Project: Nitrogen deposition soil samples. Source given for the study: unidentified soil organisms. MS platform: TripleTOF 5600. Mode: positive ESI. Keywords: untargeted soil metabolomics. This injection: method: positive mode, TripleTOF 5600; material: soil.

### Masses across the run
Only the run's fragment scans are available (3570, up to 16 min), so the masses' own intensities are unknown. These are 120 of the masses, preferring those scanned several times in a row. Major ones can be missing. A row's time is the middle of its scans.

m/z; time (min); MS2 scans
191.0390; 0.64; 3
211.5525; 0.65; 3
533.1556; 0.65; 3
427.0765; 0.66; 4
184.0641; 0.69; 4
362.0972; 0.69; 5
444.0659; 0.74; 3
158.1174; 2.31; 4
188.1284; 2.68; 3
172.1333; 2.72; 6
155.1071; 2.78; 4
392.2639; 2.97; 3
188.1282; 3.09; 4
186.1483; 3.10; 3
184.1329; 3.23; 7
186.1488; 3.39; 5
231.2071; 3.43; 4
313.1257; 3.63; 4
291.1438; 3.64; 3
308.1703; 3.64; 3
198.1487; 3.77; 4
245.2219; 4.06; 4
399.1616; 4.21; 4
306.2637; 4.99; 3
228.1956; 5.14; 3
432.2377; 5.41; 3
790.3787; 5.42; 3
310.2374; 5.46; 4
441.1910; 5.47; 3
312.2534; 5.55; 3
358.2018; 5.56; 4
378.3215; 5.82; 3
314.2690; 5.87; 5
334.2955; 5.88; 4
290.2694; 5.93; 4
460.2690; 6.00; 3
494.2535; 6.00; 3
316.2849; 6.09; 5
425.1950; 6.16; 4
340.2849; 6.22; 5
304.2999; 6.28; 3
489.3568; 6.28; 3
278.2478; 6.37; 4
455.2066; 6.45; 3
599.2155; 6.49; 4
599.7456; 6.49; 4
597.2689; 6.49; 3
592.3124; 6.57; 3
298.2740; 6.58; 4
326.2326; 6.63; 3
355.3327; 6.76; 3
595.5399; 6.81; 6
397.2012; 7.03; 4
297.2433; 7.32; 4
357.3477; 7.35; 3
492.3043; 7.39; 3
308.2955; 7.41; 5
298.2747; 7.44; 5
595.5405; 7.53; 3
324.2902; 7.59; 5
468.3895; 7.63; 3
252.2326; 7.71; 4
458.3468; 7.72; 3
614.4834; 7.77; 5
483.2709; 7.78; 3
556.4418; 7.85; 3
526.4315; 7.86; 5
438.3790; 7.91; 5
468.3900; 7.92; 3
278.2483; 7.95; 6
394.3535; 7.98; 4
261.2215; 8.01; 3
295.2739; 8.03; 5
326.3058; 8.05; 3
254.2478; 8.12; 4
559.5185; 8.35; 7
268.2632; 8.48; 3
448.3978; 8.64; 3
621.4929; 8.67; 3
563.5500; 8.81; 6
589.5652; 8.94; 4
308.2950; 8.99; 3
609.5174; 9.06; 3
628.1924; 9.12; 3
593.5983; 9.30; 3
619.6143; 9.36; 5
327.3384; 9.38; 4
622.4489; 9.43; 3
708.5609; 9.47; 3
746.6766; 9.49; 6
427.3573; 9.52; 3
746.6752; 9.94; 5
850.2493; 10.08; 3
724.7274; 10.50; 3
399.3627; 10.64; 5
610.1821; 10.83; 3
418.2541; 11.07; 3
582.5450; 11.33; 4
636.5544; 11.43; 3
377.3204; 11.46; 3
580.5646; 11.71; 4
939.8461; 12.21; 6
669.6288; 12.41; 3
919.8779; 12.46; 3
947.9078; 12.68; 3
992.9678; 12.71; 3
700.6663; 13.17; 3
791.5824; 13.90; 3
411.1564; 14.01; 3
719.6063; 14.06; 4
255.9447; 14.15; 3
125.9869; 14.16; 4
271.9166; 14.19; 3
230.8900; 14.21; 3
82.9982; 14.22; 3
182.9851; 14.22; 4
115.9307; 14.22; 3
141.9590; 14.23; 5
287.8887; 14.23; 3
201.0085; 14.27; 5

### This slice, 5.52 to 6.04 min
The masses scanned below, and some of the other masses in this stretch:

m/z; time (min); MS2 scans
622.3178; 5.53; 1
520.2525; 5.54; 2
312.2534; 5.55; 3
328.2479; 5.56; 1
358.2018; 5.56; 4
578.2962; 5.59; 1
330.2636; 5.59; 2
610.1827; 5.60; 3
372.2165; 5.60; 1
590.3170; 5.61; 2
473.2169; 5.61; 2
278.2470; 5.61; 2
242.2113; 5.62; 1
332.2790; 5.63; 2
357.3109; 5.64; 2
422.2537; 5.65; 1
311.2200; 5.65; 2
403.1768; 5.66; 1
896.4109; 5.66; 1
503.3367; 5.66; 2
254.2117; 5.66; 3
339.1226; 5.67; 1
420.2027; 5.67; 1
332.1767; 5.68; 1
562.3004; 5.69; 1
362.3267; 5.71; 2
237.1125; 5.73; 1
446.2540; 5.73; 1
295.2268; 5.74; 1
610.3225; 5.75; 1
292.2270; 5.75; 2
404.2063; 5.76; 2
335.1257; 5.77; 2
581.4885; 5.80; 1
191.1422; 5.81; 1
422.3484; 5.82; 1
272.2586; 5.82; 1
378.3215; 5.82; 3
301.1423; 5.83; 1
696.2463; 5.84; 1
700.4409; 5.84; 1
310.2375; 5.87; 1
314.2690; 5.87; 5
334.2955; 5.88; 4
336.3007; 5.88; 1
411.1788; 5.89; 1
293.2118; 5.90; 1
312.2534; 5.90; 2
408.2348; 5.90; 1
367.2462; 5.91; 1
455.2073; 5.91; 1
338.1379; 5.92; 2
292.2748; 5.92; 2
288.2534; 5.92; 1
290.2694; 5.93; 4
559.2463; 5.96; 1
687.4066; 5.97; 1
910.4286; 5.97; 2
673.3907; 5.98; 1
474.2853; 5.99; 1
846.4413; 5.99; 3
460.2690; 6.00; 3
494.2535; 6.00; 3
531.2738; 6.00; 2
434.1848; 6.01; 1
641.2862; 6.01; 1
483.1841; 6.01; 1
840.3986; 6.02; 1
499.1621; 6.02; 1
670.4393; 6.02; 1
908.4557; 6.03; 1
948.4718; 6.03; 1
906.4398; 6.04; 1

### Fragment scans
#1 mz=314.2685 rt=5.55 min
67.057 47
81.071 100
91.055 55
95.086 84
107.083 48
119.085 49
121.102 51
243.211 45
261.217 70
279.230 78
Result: Ion formula C18H36NO3+; adduct and structure open.
Assigned peaks:
- 81.071 C6H9+
- 91.055 C7H7+
- 95.086 C7H11+
- 119.085 C9H11+
- 121.102 C9H13+
- 243.211 C18H27+
- 279.230 C18H31O2+ loss of H2O + NH3

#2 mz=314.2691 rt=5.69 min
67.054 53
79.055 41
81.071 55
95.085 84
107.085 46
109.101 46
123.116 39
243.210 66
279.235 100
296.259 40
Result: Ion formula C18H36NO3+; adduct and structure open.
Assigned peaks:
- 67.054 C5H7+
- 79.055 C6H7+
- 81.071 C6H9+
- 95.085 C7H11+
- 107.085 C8H11+
- 109.101 C8H13+
- 123.116 C9H15+
- 243.210 C18H27+
- 296.259 C18H34NO2+ loss of H2O

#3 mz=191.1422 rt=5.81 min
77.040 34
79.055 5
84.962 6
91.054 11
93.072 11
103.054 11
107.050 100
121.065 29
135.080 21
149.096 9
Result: Likely formula C13H18O ([M+H]+, ion C13H19O+).
Assigned peaks:
- 77.040 C6H5+
- 79.055 C6H7+
- 91.054 C7H7+
- 103.054 C8H7+ loss of C5H12O
- 107.050 C7H7O+ loss of C6H12
- 121.065 C8H9O+ loss of C5H10
- 135.080 C9H11O+ loss of C4H8
- 149.096 C10H13O+ loss of C3H6

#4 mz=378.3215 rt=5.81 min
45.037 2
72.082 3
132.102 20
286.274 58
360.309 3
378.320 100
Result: Ion formula C20H44NO5+; adduct and structure open.
Assigned peaks:
- 72.082 C4H10N+
- 132.102 C6H14NO2+
- 286.274 C17H36NO2+ loss of C3H8O3
- 360.309 C20H42NO4+ loss of H2O
- 378.320 C20H44NO5+ precursor
Ranked candidates for C20H44NO5 [M]+:
- CCCCCCCCCCCC[N+](CCO)(CC(O)CO)CC(O)CO (in silico), p=20%
- not listed, p=80%

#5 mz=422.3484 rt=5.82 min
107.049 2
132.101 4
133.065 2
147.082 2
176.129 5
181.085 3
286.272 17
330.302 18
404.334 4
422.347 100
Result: Likely formula C22H48NO6 ([M]+, ion C22H48NO6+).
Assigned peaks:
- 107.049 C7H7O+
- 132.101 C6H14NO2+
- 133.065 C9H9O+
- 147.082 C10H11O+
- 176.129 C8H18NO3+
- 181.085 C10H13O3+
- 286.272 C17H36NO2+
- 330.302 C19H40NO3+ loss of C3H8O3
- 404.334 C22H46NO5+ loss of H2O
- 422.347 C22H48NO6+ precursor
Ranked candidates for C22H48NO6 [M]+:
- CCCCCCCCCCCC[N+](CCOCCO)(CC(O)CO)CC(O)CO (in silico), p=9%
- CCCCCCCCCCCC[N+](CCOCO)(CCOCO)CCOCCO (in silico), p=3%
- not listed, p=88%

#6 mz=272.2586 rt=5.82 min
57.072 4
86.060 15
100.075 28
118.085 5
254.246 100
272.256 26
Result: Ion formula C16H34NO2+; adduct and structure open. Possibly formed in the source.

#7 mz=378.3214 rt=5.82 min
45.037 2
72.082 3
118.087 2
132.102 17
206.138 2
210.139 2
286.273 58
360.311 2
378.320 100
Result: Ion formula C20H44NO5+; adduct and structure open.
Assigned peaks:
- 132.102 C6H14NO2+
- 286.273 C17H36NO2+ loss of C3H8O3
- 360.311 C20H42NO4+ loss of H2O
- 378.320 C20H44NO5+ precursor
Ranked candidates for C20H44NO5 [M]+:
- CCCCCCCCCCCC[N+](CCO)(CC(O)CO)CC(O)CO (in silico), p=20%
- not listed, p=80%

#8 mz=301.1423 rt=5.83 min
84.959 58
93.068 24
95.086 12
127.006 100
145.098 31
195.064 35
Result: Ion formula probably C16H22NaO4+. A better scan would help confirm this.

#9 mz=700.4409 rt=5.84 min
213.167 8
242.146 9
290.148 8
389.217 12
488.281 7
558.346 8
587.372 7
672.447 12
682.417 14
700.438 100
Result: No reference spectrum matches. No confident formula. Mass differences fit CO to 672.447.

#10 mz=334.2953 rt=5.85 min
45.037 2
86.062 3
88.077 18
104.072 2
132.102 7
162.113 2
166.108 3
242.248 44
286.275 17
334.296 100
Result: Likely formula C18H39NO4 ([M+H]+, ion C18H40NO4+). Class: Organonitrogen compounds.
Assigned peaks:
- 88.077 C4H10NO+
- 132.102 C6H14NO2+
- 162.113 C7H16NO3+
- 166.108 C6H16NO4+
- 242.248 C15H32NO+ loss of C3H8O3
- 286.275 C17H36NO2+ loss of CH4O2
- 334.296 C18H40NO4+ precursor
Ranked candidates for C18H39NO4 [M+H]+:
- CCCCCCCCCCCC[N+]([O-])(CCO)CCOCCO (in silico), p=12%
- 3-[2,3-dihydroxypropyl(dodecyl)amino]propane-1,2-diol, CCCCCCCCCCCCN(CC(O)CO)CC(O)CO, p=11%
- not listed, p=77%

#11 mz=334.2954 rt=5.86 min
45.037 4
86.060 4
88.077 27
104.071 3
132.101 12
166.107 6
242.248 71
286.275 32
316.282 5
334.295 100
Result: Likely formula C18H39NO4 ([M+H]+, ion C18H40NO4+). Class: Organonitrogen compounds.
Assigned peaks:
- 86.060 C4H8NO+
- 88.077 C4H10NO+
- 104.071 C4H10NO2+
- 132.101 C6H14NO2+
- 166.107 C6H16NO4+
- 242.248 C15H32NO+ loss of C3H8O3
- 286.275 C17H36NO2+ loss of CH4O2
- 316.282 C18H38NO3+ loss of H2O
- 334.295 C18H40NO4+ precursor
Ranked candidates for C18H39NO4 [M+H]+:
- CCCCCCCCCCCC[N+]([O-])(CCO)CCOCCO (in silico), p=12%
- 3-[2,3-dihydroxypropyl(dodecyl)amino]propane-1,2-diol, CCCCCCCCCCCCN(CC(O)CO)CC(O)CO, p=11%
- not listed, p=77%

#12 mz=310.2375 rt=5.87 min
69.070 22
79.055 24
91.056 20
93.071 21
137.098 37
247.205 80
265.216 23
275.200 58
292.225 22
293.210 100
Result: Ion formula C18H32NO3+; adduct and structure open.
Assigned peaks:
- 69.070 C5H9+
- 79.055 C6H7+
- 93.071 C7H9+
- 137.098 C9H13O+
- 247.205 C17H27O+ loss of CH5NO2
- 265.216 C17H29O2+ loss of CH3NO
- 275.200 C18H27O2+ loss of H2O + NH3
- 292.225 C18H30NO2+ loss of H2O
- 293.210 C18H29O3+ loss of NH3

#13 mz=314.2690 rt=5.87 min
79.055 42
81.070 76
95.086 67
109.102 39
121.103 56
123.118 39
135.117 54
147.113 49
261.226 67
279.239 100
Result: Ion formula C18H36NO3+; adduct and structure open.
Assigned peaks:
- 79.055 C6H7+
- 81.070 C6H9+
- 95.086 C7H11+
- 109.102 C8H13+
- 123.118 C9H15+
- 135.117 C10H15+

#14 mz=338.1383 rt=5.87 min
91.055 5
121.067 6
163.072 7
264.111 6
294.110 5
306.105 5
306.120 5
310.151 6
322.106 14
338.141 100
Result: Ion formula probably C20H20NO4+.

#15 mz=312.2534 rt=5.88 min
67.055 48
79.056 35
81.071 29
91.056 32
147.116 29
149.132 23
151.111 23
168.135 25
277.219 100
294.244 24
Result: Ion formula C18H34NO3+; adduct and structure open.
Assigned peaks:
- 67.055 C5H7+
- 81.071 C6H9+
- 147.116 C11H15+
- 149.132 C11H17+
- 151.111 C10H15O+
- 277.219 C18H29O2+ loss of H2O + NH3
- 294.244 C18H32NO2+ loss of H2O

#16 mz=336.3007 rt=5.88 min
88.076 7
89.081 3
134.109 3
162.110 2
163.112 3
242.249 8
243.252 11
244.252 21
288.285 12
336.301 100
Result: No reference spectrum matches. No confident formula. Fragments with one fitting formula: 88.076 C4H10NO+.

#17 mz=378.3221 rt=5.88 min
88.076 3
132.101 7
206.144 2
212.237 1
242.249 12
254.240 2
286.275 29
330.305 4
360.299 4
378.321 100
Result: Likely formula C20H44NO5 ([M]+, ion C20H44NO5+).
Assigned peaks:
- 88.076 C4H10NO+
- 132.101 C6H14NO2+
- 212.237 C14H30N+
- 242.249 C15H32NO+
- 286.275 C17H36NO2+ loss of C3H8O3
- 378.321 C20H44NO5+ precursor
Ranked candidates for C20H44NO5 [M]+:
- CCCCCCCCCCCC[N+](CCO)(CC(O)CO)CC(O)CO (in silico), p=16%
- not listed, p=84%

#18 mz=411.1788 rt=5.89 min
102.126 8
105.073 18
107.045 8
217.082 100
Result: Ion formula probably C22H28NaO6+.
Assigned peaks:
- 107.045 C5H8NaO+
- 217.082 C11H14NaO3+

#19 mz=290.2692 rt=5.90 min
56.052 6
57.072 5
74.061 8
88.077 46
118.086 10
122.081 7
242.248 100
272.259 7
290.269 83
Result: Ion formula probably C16H36NO3+.
Assigned peaks:
- 74.061 C3H8NO+
- 88.077 C4H10NO+
- 118.086 C5H12NO2+
- 122.081 C4H12NO3+
- 242.248 C15H32NO+ loss of CH4O2
- 272.259 C16H34NO2+ loss of H2O
- 290.269 C16H36NO3+ precursor
Ranked candidates for C16H36NO3 [M]+:
- dodecyl-hydroxy-bis(2-hydroxyethyl)azanium, CCCCCCCCCCCC[N+](O)(CCO)CCO, p=43%
- not listed, p=57%

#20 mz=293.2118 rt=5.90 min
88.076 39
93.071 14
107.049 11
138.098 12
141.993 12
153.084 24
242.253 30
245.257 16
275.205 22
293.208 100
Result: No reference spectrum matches. No confident formula. Fragments with one fitting formula: 93.071 C7H9+, 88.076 C4H10NO+.

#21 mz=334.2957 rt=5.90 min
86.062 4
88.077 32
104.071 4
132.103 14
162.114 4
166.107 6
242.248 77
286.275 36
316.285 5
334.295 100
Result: Likely formula C18H39NO4 ([M+H]+, ion C18H40NO4+).
Assigned peaks:
- 88.077 C4H10NO+
- 104.071 C4H10NO2+
- 132.103 C6H14NO2+
- 166.107 C6H16NO4+
- 242.248 C15H32NO+ loss of C3H8O3
- 286.275 C17H36NO2+ loss of CH4O2
- 316.285 C18H38NO3+ loss of H2O
- 334.295 C18H40NO4+ precursor
Ranked candidates for C18H39NO4 [M+H]+:
- CCCCCCCCCCCC[N+]([O-])(CCO)CCOCCO (in silico), p=12%
- 3-[2,3-dihydroxypropyl(dodecyl)amino]propane-1,2-diol, CCCCCCCCCCCCN(CC(O)CO)CC(O)CO, p=11%
- not listed, p=77%

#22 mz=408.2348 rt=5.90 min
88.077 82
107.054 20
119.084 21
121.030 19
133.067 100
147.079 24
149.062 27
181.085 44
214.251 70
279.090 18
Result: Ion formula probably C22H34NO6+. This ion alone may not settle the call.

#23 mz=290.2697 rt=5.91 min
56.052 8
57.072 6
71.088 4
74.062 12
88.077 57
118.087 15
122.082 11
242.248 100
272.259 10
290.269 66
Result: Ion formula probably C16H36NO3+.
Assigned peaks:
- 88.077 C4H10NO+
- 118.087 C5H12NO2+
- 122.082 C4H12NO3+
- 242.248 C15H32NO+ loss of CH4O2
- 272.259 C16H34NO2+ loss of H2O
- 290.269 C16H36NO3+ precursor
Ranked candidates for C16H36NO3 [M]+:
- dodecyl-hydroxy-bis(2-hydroxyethyl)azanium, CCCCCCCCCCCC[N+](O)(CCO)CCO, p=43%
- not listed, p=57%

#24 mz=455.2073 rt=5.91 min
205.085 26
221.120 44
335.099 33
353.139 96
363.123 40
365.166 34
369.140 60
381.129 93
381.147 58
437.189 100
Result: Ion formula probably C26H31O7+. A better scan would help confirm this. Much of the strong signal is not assigned to this ion.

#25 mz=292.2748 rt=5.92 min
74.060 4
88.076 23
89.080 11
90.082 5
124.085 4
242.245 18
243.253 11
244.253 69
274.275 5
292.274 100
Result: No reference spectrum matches. No confident formula. Fragments with one fitting formula: 88.076 C4H10NO+, 74.060 C3H8NO+.

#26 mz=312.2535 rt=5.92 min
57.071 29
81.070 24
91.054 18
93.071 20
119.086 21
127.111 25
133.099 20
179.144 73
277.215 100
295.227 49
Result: Likely formula C18H30O3 ([M+NH4]+, ion C18H34NO3+).
Assigned peaks:
- 57.071 C4H9+
- 81.070 C6H9+
- 91.054 C7H7+
- 119.086 C9H11+
- 127.111 C8H15O+
- 179.144 C12H19O+
- 277.215 C18H29O2+ loss of H2O + NH3
- 295.227 C18H31O3+ loss of NH3
Ranked candidates for C18H30O3 [M+NH4]+:
- 7-(5-heptylfuran-2-yl)heptanoic acid, CCCCCCCc1ccc(CCCCCCC(=O)O)o1, p=14%
- not listed, p=86%

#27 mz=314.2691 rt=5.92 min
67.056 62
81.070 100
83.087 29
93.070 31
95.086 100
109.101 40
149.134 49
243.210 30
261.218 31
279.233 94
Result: Ion formula C18H36NO3+; adduct and structure open.
Assigned peaks:
- 81.070 C6H9+
- 83.087 C6H11+
- 93.070 C7H9+
- 95.086 C7H11+
- 109.101 C8H13+
- 149.134 C11H17+
- 243.210 C18H27+
- 279.233 C18H31O2+ loss of H2O + NH3

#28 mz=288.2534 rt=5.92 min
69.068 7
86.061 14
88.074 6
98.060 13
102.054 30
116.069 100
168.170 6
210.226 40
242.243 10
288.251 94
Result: Tentatively 2-(dodecylamino)-3-hydroxybutanoic acid, CCCCCCCCCCCCNC(C(=O)O)C(C)O or a related isomer (C16H33NO3, [M+H]+).
Assigned peaks:
- 86.061 C4H8NO+
- 88.074 C4H10NO+
- 98.060 C5H8NO+
- 102.054 C4H8NO2+
- 116.069 C5H10NO2+
- 288.251 C16H34NO3+ precursor

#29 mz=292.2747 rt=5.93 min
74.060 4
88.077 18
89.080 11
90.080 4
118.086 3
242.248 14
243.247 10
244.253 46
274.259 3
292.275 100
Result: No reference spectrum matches. No confident formula. Fragments with one fitting formula: 88.077 C4H10NO+, 74.060 C3H8NO+.

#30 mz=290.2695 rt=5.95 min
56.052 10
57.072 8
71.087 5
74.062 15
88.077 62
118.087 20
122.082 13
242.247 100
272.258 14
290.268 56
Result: Tentatively N,N-bis(2-hydroxyethyl)dodecan-1-amine oxide, CCCCCCCCCCCC[N+]([O-])(CCO)CCO or a related isomer (C16H35NO3, [M+H]+). Class: Organonitrogen compounds.
Assigned peaks:
- 88.077 C4H10NO+
- 118.087 C5H12NO2+
- 122.082 C4H12NO3+
- 242.247 C15H32NO+ loss of CH4O2
- 272.258 C16H34NO2+ loss of H2O
- 290.268 C16H36NO3+ precursor

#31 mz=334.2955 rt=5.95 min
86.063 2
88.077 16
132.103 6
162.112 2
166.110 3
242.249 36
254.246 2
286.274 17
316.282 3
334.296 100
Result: Likely formula C18H39NO4 ([M+H]+, ion C18H40NO4+).
Assigned peaks:
- 88.077 C4H10NO+
- 132.103 C6H14NO2+
- 162.112 C7H16NO3+
- 242.249 C15H32NO+ loss of C3H8O3
- 254.246 C16H32NO+
- 286.274 C17H36NO2+ loss of CH4O2
- 316.282 C18H38NO3+ loss of H2O
- 334.296 C18H40NO4+ precursor
Ranked candidates for C18H39NO4 [M+H]+:
- CCCCCCCCCCCC[N+]([O-])(CCO)CCOCCO (in silico), p=12%
- 3-[2,3-dihydroxypropyl(dodecyl)amino]propane-1,2-diol, CCCCCCCCCCCCN(CC(O)CO)CC(O)CO, p=11%
- not listed, p=77%

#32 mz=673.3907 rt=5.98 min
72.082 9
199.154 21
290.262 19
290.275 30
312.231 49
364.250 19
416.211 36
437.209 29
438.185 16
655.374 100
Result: Ion formula probably C34H53N6O8+. A better scan would help confirm this.
Assigned peaks:
- 72.082 C4H10N+
- 290.262 C18H32N3+
- 312.231 C21H30NO+
- 416.211 C17H30N5O7+
- 437.209 C25H29N2O5+
- 438.185 C20H28N3O8+

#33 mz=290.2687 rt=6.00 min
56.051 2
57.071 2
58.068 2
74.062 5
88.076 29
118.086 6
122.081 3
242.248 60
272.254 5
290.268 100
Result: Tentatively N,N-bis(2-hydroxyethyl)dodecan-1-amine oxide, CCCCCCCCCCCC[N+]([O-])(CCO)CCO or a related isomer (C16H35NO3, [M+H]+). Class: Organonitrogen compounds.
Assigned peaks:
- 57.071 C4H9+
- 88.076 C4H10NO+
- 118.086 C5H12NO2+
- 122.081 C4H12NO3+
- 242.248 C15H32NO+ loss of CH4O2
- 290.268 C16H36NO3+ precursor

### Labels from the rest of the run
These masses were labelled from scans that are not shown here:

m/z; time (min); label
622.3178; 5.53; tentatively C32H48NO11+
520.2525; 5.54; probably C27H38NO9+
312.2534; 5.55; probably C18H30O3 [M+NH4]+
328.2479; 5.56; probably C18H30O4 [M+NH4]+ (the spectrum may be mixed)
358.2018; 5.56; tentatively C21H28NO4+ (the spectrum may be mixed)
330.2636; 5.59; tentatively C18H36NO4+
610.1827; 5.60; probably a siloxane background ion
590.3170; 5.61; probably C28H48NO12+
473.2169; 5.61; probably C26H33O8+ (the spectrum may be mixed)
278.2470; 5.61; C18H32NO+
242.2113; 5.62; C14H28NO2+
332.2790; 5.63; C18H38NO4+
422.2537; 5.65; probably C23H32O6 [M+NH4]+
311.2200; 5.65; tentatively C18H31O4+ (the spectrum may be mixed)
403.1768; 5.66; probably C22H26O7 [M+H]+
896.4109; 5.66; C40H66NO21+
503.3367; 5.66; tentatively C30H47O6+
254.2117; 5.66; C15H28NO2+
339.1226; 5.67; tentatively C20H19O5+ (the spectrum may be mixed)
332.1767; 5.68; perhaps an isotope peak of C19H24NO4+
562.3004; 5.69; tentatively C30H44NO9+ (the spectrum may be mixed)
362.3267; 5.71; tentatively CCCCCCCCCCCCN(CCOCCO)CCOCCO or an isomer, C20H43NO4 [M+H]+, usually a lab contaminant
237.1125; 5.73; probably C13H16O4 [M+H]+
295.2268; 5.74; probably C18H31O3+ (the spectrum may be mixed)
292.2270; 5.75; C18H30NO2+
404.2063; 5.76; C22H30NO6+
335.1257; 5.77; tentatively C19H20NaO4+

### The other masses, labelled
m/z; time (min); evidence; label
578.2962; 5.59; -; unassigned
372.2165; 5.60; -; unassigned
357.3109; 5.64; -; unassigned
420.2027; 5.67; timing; probably [M+NH4]+ of the molecule that gives 403.1768 (C22H26O7)
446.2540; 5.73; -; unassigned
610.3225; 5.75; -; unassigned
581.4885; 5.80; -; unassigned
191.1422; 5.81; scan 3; probably C13H18O [M+H]+
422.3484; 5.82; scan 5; probably C22H48NO6 [M]+
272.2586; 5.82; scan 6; probably C16H34NO2+
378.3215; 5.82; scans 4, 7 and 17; probably C20H44NO5 [M]+
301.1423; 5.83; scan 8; tentatively C16H22NaO4+
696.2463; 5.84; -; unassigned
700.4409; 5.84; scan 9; unassigned
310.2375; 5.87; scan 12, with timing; C18H32NO3+, though it may just be [M+Na]+ of the molecule that gives 288.2534 (tentatively 2-(dodecylamino)-3-hydroxybutanoic acid or an isomer)
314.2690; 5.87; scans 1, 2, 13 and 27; C18H36NO3+
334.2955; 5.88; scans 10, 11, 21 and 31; probably C18H39NO4 [M+H]+
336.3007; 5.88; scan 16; unassigned
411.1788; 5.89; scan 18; tentatively C22H28NaO6+
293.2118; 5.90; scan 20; unassigned
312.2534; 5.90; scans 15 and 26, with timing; probably C18H30O3 [M+NH4]+, though it may just be [M+Na]+ of the molecule that gives 290.2694 (tentatively N,N-bis(2-hydroxyethyl)dodecan-1-amine oxide or an isomer), usually a lab contaminant
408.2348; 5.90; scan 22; tentatively C22H34NO6+
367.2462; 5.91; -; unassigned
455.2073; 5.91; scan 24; tentatively C26H31O7+ (the spectrum may be mixed)
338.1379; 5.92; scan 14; tentatively C20H20NO4+
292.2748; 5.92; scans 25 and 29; unassigned
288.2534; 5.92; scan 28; tentatively 2-(dodecylamino)-3-hydroxybutanoic acid or an isomer, C16H33NO3 [M+H]+
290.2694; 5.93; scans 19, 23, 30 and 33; tentatively N,N-bis(2-hydroxyethyl)dodecan-1-amine oxide or an isomer, C16H35NO3 [M+H]+, usually a lab contaminant
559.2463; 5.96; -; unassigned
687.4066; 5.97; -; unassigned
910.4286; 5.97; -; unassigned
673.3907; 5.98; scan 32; tentatively C34H53N6O8+
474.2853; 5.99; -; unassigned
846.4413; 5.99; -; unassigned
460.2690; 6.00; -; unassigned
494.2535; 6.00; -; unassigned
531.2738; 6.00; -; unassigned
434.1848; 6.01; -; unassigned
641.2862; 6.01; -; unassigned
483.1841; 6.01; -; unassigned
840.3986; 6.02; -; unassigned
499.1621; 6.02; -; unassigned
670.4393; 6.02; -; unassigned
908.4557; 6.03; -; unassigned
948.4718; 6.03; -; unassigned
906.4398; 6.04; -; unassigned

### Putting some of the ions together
- At 5.66 min, 2 masses probably come from one molecule, C22H26O7: 403.1768 [M+H]+ and 420.2027 [M+NH4]+.